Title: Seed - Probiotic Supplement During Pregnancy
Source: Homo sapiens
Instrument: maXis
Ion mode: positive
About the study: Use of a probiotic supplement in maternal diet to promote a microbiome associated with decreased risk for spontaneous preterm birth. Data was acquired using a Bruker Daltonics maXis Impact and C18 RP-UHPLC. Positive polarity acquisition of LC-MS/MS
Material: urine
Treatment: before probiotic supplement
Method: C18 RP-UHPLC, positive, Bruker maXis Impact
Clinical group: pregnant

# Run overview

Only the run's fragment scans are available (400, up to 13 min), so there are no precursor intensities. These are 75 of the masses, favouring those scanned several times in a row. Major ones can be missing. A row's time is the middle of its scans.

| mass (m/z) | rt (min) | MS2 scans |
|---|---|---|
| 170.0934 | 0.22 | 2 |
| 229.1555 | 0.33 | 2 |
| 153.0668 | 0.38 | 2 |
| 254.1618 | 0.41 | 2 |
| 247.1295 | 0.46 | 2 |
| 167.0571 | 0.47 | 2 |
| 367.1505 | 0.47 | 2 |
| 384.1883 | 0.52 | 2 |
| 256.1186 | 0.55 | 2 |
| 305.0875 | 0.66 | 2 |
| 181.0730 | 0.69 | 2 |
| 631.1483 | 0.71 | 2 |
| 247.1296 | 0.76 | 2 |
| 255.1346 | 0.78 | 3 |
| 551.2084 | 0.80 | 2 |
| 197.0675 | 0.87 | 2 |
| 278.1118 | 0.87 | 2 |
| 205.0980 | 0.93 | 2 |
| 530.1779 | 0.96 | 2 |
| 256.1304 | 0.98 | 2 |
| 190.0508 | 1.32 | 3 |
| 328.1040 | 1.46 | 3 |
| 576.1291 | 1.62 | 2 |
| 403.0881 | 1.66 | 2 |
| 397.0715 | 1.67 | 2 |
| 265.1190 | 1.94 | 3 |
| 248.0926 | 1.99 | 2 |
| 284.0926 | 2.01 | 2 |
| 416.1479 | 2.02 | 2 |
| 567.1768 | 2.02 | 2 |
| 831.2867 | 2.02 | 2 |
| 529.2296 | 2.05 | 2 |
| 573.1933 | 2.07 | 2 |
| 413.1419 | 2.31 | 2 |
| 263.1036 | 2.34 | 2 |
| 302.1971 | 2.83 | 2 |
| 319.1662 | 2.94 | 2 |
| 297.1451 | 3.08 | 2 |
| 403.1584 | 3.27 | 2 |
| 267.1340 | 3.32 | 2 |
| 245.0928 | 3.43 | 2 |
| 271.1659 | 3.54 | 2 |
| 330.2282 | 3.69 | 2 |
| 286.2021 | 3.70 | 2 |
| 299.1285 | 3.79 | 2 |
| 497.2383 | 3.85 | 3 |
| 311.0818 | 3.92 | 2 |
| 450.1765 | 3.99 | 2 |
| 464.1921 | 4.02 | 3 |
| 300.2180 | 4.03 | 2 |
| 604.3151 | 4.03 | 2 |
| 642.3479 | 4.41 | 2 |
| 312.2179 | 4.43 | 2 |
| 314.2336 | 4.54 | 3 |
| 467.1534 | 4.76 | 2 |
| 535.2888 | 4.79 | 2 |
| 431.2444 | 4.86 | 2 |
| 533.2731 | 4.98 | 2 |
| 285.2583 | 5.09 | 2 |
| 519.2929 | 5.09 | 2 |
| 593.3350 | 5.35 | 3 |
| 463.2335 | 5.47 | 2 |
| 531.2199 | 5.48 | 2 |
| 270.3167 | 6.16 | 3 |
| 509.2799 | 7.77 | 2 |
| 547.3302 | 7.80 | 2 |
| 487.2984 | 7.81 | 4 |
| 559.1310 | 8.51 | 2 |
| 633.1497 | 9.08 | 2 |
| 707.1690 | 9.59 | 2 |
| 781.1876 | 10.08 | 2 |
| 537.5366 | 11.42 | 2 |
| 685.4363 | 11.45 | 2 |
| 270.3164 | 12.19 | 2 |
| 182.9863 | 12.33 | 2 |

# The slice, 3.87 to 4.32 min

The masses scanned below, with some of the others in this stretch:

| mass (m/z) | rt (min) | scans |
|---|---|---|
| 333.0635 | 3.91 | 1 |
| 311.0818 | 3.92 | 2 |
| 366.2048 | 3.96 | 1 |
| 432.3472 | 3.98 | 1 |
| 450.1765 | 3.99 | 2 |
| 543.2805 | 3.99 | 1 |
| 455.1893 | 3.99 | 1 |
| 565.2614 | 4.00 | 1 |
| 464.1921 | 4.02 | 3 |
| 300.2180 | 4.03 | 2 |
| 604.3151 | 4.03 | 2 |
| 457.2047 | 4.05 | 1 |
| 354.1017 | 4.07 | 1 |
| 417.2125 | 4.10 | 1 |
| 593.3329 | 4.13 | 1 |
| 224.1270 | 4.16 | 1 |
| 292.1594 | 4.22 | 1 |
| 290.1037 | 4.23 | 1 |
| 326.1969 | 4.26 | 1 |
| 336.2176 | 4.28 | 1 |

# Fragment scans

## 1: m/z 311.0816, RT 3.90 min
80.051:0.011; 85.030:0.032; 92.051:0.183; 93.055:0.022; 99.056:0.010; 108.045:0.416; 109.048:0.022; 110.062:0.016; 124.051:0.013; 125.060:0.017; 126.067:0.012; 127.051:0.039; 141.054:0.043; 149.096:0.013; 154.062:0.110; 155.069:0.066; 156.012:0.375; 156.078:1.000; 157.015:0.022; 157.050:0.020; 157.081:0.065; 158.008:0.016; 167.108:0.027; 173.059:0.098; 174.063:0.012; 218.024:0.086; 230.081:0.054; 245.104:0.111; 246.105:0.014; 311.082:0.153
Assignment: [M+H]+ of C12H14N4O4S, probably Sulfadimethoxine, COc1cc(NS(=O)(=O)c2ccc(N)cc2)nc(OC)n1. Confidence 0.79. Class: Benzene and substituted derivatives.
Chance of each structure for C12H14N4O4S [M+H]+:
  Sulfadimethoxine, COc1cc(NS(=O)(=O)c2ccc(N)cc2)nc(OC)n1 79%
  sulphamoprine, COc1cc(OC)nc(NS(=O)(=O)c2ccc(N)cc2)n1 9%
  Sulfadoxine, COc1ncnc(NS(=O)(=O)c2ccc(N)cc2)c1OC 5%
  not listed 7%
Peak assignments:
  92.051 C6H6N+
  108.045 C6H6NO+
  154.062 C6H8N3O2+
  156.012 C6H6NO2S+
  156.078 C6H10N3O2+
  218.024 C6H8N3O4S+
  245.104 C12H13N4O2+
  311.082 C12H15N4O4S+ (precursor)

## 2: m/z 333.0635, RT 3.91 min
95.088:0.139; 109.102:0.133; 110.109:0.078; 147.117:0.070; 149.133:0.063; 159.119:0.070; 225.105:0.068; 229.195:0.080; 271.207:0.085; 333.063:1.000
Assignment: Elutes with scan 1, and the two masses fit one molecule, C12H14N4O4S, as [M+H]+ there and [M+Na]+ here. So this ion is probably C12H14N4NaO4S+.

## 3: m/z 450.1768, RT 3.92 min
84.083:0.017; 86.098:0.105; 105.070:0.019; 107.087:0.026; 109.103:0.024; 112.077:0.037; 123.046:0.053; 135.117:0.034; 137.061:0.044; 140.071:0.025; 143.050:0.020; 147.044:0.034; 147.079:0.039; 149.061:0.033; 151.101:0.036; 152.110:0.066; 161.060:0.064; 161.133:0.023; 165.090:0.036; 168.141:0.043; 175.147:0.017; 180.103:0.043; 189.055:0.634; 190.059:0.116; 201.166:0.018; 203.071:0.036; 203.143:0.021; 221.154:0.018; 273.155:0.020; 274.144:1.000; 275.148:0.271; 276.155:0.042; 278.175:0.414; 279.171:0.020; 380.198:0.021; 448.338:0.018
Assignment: C22H28NO9+; most likely C22H27NO9 as [M+H]+. No structure assigned. This scan alone may not settle the call. Confidence 0.89.
Chance of each structure for C22H27NO9 [M+H]+:
  O=C(O)C1OC(Oc2cc(C=CC=CC(=O)N3CCCCC3)ccc2O)C(O)C(O)C1O 16%
  O=C(O)C1OC(Oc2ccc(C=CC=CC(=O)N3CCCCC3)cc2O)C(O)C(O)C1O (in silico) 6%
  not listed 78%
Peak assignments:
  86.098 C5H12N+
  123.046 C7H7O2+
  137.061 C8H9O2+
  161.060 C10H9O2+
  180.103 C10H14NO2+
  189.055 C11H9O3+
  274.144 C16H20NO3+

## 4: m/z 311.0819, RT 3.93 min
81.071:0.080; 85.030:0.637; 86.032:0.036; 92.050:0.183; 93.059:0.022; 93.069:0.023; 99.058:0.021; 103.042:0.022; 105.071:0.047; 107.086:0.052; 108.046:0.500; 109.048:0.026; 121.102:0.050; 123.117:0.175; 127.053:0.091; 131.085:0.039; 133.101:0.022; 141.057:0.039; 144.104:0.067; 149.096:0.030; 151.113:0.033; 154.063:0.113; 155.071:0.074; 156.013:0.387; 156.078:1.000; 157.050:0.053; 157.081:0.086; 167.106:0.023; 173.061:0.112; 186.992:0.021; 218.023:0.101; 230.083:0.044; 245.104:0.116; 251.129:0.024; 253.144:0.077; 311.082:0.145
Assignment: Tentatively Sulfadimethoxine, COc1cc(NS(=O)(=O)c2ccc(N)cc2)nc(OC)n1 (C12H14N4O4S, [M+H]+). Confidence 0.58. Class: Benzene and substituted derivatives.
Chance of each structure for C12H14N4O4S [M+H]+:
  Sulfadimethoxine, COc1cc(NS(=O)(=O)c2ccc(N)cc2)nc(OC)n1 58%
  sulphamoprine, COc1cc(OC)nc(NS(=O)(=O)c2ccc(N)cc2)n1 15%
  Sulfadoxine, COc1ncnc(NS(=O)(=O)c2ccc(N)cc2)c1OC 10%
  not listed 17%
Peak assignments:
  81.071 C6H9+
  85.030 C4H5O2+
  92.050 C6H6N+
  105.071 C8H9+
  107.086 C8H11+
  108.046 C6H6NO+
  121.102 C9H13+
  123.117 C9H15+
  154.063 C6H8N3O2+
  155.071 C8H11O3+
  156.013 C6H6NO2S+
  156.078 C6H10N3O2+
  157.050 C7H9O4+
  245.104 C12H13N4O2+
  311.082 C12H15N4O4S+ (precursor)

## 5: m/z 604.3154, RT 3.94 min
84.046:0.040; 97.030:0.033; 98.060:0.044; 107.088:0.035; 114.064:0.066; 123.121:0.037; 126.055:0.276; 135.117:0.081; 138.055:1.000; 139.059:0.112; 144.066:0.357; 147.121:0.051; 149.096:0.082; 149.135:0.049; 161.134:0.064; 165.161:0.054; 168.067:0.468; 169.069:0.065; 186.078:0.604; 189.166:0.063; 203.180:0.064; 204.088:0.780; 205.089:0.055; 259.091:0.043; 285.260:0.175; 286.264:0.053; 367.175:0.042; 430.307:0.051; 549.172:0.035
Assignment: Small ions: 161.134 C12H17+, 144.066 C6H10NO3+, 135.117 C10H15+. Formula candidates: C27H51NNaO10S+ 0.13. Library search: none.

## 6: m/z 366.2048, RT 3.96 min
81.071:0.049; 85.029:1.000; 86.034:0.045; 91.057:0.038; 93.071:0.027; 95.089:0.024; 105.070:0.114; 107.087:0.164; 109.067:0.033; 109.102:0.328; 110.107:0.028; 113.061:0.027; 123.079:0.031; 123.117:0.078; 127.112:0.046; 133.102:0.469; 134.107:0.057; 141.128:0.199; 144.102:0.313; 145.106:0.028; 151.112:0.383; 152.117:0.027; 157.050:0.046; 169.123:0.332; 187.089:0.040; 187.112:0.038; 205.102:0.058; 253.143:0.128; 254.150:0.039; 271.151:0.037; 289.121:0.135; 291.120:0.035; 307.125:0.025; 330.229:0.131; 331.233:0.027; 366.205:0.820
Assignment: Ion formula probably C18H28N3O5+. The call may need more than this one scan. Confidence 0.60.
Peak assignments:
  81.071 C6H9+
  85.029 C4H5O2+
  105.070 C8H9+
  107.087 C8H11+
  109.102 C8H13+
  123.117 C9H15+
  127.112 C8H15O+
  133.102 C10H13+
  141.128 C9H17O+
  144.102 C7H14NO2+
  151.112 C10H15O+
  157.050 C7H9O4+
  169.123 C10H17O2+
  187.089 C11H11N2O+
  205.102 C16H13+
  289.121 C15H17N2O4+
  366.205 C18H28N3O5+ (precursor)

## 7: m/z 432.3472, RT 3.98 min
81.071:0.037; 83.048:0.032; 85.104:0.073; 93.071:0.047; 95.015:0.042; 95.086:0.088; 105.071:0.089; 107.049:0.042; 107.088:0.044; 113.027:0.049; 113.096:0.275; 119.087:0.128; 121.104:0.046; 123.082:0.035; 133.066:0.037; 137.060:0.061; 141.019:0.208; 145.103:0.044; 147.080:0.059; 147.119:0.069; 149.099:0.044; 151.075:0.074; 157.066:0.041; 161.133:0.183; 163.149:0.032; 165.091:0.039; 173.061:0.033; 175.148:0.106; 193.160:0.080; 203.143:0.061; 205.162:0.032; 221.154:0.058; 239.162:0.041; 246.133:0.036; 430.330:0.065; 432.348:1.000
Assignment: Ion formula probably C27H46NO3+. Confidence 0.54.
Peak assignments:
  81.071 C6H9+
  93.071 C7H9+
  95.015 C5H3O2+
  95.086 C7H11+
  105.071 C8H9+
  107.049 C7H7O+
  113.096 C7H13O+
  119.087 C9H11+
  123.082 C8H11O+
  133.066 C9H9O+
  137.060 C8H9O2+
  145.103 C11H13+
  147.080 C10H11O+
  151.075 C9H11O2+
  157.066 C11H9O+
  161.133 C12H17+
  163.149 C12H19+
  165.091 C10H13O2+
  173.061 C11H9O2+
  175.148 C13H19+
  193.160 C13H21O+
  221.154 C14H21O2+
  432.348 C27H46NO3+ (precursor)

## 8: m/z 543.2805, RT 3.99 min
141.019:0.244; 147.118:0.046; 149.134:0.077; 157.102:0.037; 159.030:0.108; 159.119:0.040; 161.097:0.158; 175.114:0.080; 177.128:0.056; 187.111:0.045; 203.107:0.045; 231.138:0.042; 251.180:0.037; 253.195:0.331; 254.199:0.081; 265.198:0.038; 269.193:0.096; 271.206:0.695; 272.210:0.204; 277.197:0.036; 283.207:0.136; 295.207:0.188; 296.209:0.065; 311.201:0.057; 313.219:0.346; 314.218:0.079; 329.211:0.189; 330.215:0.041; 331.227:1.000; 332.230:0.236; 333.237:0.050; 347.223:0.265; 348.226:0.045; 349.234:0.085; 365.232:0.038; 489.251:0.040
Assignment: C27H43O11+; most likely C27H42O11 as [M+H]+. No structure assigned. Confidence 0.94. Class: Steroids and steroid derivatives.
Chance of each structure for C27H42O11 [M+H]+:
  CC12CCC(OC3OC(C(=O)O)C(O)C(O)C3O)CC1CCC1C2C(=O)CC2(C)C1CCC2(O)C(O)CO 23%
  Cortolone-3-glucuronide, CC12CC(OC3OC(C(=O)O)C(O)C(O)C3O)CCC1CCC1C2C(=O)CC2(C)C1CCC2(O)C(O)CO 13%
  CC12CCC(O)CC1CCC1C2C(O)CC2(C)C1CCC2(O)C(=O)COC1OC(C(=O)O)C(O)C(O)C1O 5%
  not listed 59%
Peak assignments:
  141.019 C6H5O4+
  147.118 C11H15+
  149.134 C11H17+
  159.030 C6H7O5+
  161.097 C11H13O+
  177.128 C12H17O+
  203.107 C13H15O2+
  231.138 C15H19O2+
  269.193 C19H25O+
  271.206 C19H27O+
  283.207 C20H27O+
  295.207 C21H27O+
  313.219 C21H29O2+
  329.211 C21H29O3+
  331.227 C21H31O3+
  347.223 C21H31O4+
  489.251 C27H37O8+

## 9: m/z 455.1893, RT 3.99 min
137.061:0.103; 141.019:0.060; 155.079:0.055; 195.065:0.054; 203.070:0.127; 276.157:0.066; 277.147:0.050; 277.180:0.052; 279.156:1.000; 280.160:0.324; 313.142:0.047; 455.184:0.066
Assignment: C20H32NaO10+; most likely C20H32O10 as [M+Na]+. No structure assigned. Another ion of the same compound would help confirm this. Confidence 0.83.
Peak assignments:
  137.061 C8H9O2+
  141.019 C6H5O4+
  277.147 C16H21O4+
  279.156 C14H24NaO4+

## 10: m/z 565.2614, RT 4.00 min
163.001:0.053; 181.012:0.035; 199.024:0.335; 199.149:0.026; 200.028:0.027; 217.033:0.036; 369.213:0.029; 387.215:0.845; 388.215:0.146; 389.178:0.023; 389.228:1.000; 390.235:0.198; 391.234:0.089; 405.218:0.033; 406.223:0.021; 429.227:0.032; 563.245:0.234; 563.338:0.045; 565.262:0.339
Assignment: Elutes with scan 8, and the two masses fit one molecule, C27H42O11, as [M+H]+ there and [M+Na]+ here. So this ion is probably C27H42NaO11+.

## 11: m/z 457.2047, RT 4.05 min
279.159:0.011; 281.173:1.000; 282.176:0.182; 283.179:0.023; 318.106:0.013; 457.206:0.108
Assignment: Reads as metal adduct ion. Confidence 0.64.

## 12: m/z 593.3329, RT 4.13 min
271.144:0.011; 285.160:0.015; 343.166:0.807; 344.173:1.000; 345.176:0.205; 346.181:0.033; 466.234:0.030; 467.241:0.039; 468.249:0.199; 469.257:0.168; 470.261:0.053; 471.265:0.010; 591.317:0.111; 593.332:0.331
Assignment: C33H45N4O6+; most likely C33H44N4O6 as [M+H]+. No structure assigned. Confidence 0.88. Class: Tetrapyrroles and derivatives.
Chance of each structure for C33H44N4O6 [M+H]+:
  CCC1=C(C)C(=O)NC1CC1=NC(=Cc2[nH]c(CC3NC(=O)C(CC)C3C)c(C)c2CCC(=O)O)C(CCC(=O)O)=C1C (in silico) 12%
  CCC=C(C)C(Cc1[nH]c(C=C2N=C(CC3NC(=O)C(C)=C3CC)C(C)=C2CCC(=O)O)c(CCC(=O)O)c1C)NC=O 4%
  not listed 84%
Peak assignments:
  343.166 C19H23N2O4+
  468.249 C26H34N3O5+
  593.332 C33H45N4O6+ (precursor)

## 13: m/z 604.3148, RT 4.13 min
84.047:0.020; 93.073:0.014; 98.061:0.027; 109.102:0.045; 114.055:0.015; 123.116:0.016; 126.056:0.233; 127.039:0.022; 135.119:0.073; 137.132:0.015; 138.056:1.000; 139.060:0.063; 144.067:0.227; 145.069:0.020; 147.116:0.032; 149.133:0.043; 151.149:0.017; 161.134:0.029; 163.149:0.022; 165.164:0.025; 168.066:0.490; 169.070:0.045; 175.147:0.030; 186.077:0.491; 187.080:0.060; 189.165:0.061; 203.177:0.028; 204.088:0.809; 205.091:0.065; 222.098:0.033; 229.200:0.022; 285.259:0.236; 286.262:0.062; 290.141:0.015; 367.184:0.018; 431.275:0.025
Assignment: Small ions: 144.067 C6H10NO3+. Formula candidates: C27H51NNaO10S+ 0.10. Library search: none.

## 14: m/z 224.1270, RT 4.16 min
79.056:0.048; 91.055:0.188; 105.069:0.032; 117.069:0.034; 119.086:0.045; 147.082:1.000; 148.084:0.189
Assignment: Tentatively N-Acetylaminooctanoic acid, CCCCCCC(NC(C)=O)C(=O)O (C10H19NO3, [M+Na]+). Another ion of the same compound would help confirm this. Confidence 0.55.
Peak assignments:
  79.056 C6H7+
  91.055 C7H7+
  119.086 C9H11+
  147.082 C10H11O+

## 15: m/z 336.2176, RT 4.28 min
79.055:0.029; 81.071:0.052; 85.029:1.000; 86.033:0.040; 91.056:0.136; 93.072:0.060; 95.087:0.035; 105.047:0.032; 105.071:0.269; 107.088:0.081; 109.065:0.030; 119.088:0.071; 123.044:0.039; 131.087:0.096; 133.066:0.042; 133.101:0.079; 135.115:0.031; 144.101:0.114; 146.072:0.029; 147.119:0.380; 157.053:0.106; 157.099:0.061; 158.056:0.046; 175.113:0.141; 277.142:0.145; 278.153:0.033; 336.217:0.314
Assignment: A weak lead: CAR 12:4, C19H29NO4, [M+H]+. Confidence 0.63.
Peak assignments:
  81.071 C6H9+
  85.029 C4H5O2+
  91.056 C7H7+
  105.071 C8H9+
  119.088 C9H11+
  131.087 C10H11+
  133.066 C9H9O+
  133.101 C10H13+
  147.119 C11H15+
  157.053 C10H7NO+•
  175.113 C12H15O+
  336.217 C19H30NO4+ (precursor)

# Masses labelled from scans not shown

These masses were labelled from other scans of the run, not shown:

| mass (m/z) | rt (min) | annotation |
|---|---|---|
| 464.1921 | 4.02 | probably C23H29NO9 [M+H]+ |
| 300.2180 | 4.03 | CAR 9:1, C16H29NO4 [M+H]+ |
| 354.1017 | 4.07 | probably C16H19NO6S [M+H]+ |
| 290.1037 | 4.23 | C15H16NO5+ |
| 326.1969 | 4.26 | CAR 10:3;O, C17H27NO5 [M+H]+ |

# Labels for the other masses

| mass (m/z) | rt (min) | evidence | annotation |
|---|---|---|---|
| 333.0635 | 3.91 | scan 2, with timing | probably [M+Na]+ of the molecule that gives 311.0818 (likely Sulfadimethoxine), often an added standard |
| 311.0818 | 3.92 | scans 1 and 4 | likely Sulfadimethoxine, C12H14N4O4S [M+H]+, often an added standard |
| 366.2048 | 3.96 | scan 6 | tentatively C18H28N3O5+ |
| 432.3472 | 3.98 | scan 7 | tentatively C27H46NO3+ |
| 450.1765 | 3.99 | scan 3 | probably C22H27NO9 [M+H]+ |
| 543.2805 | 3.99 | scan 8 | probably C27H42O11 [M+H]+ |
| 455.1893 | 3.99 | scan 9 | probably C20H32O10 [M+Na]+ |
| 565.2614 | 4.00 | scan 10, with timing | probably [M+Na]+ of the molecule that gives 543.2805 (C27H42O11) |
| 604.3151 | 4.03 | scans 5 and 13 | no label |
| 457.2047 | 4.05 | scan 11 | probably a metal adduct ion |
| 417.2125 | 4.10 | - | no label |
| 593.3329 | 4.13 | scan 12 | probably C33H44N4O6 [M+H]+ |
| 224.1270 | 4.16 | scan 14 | tentatively N-Acetylaminooctanoic acid, C10H19NO3 [M+Na]+ |
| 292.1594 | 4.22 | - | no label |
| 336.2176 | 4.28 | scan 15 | tentatively CAR 12:4, C19H29NO4 [M+H]+ |

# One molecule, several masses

- At 3.92 min, 2 masses probably come from one molecule, likely Sulfadimethoxine (C12H14N4O4S), often an added standard: 311.0818 [M+H]+ and 333.0635 [M+Na]+.
- At 3.99 min, 2 masses probably come from one molecule, C27H42O11: 543.2805 [M+H]+ and 565.2614 [M+Na]+.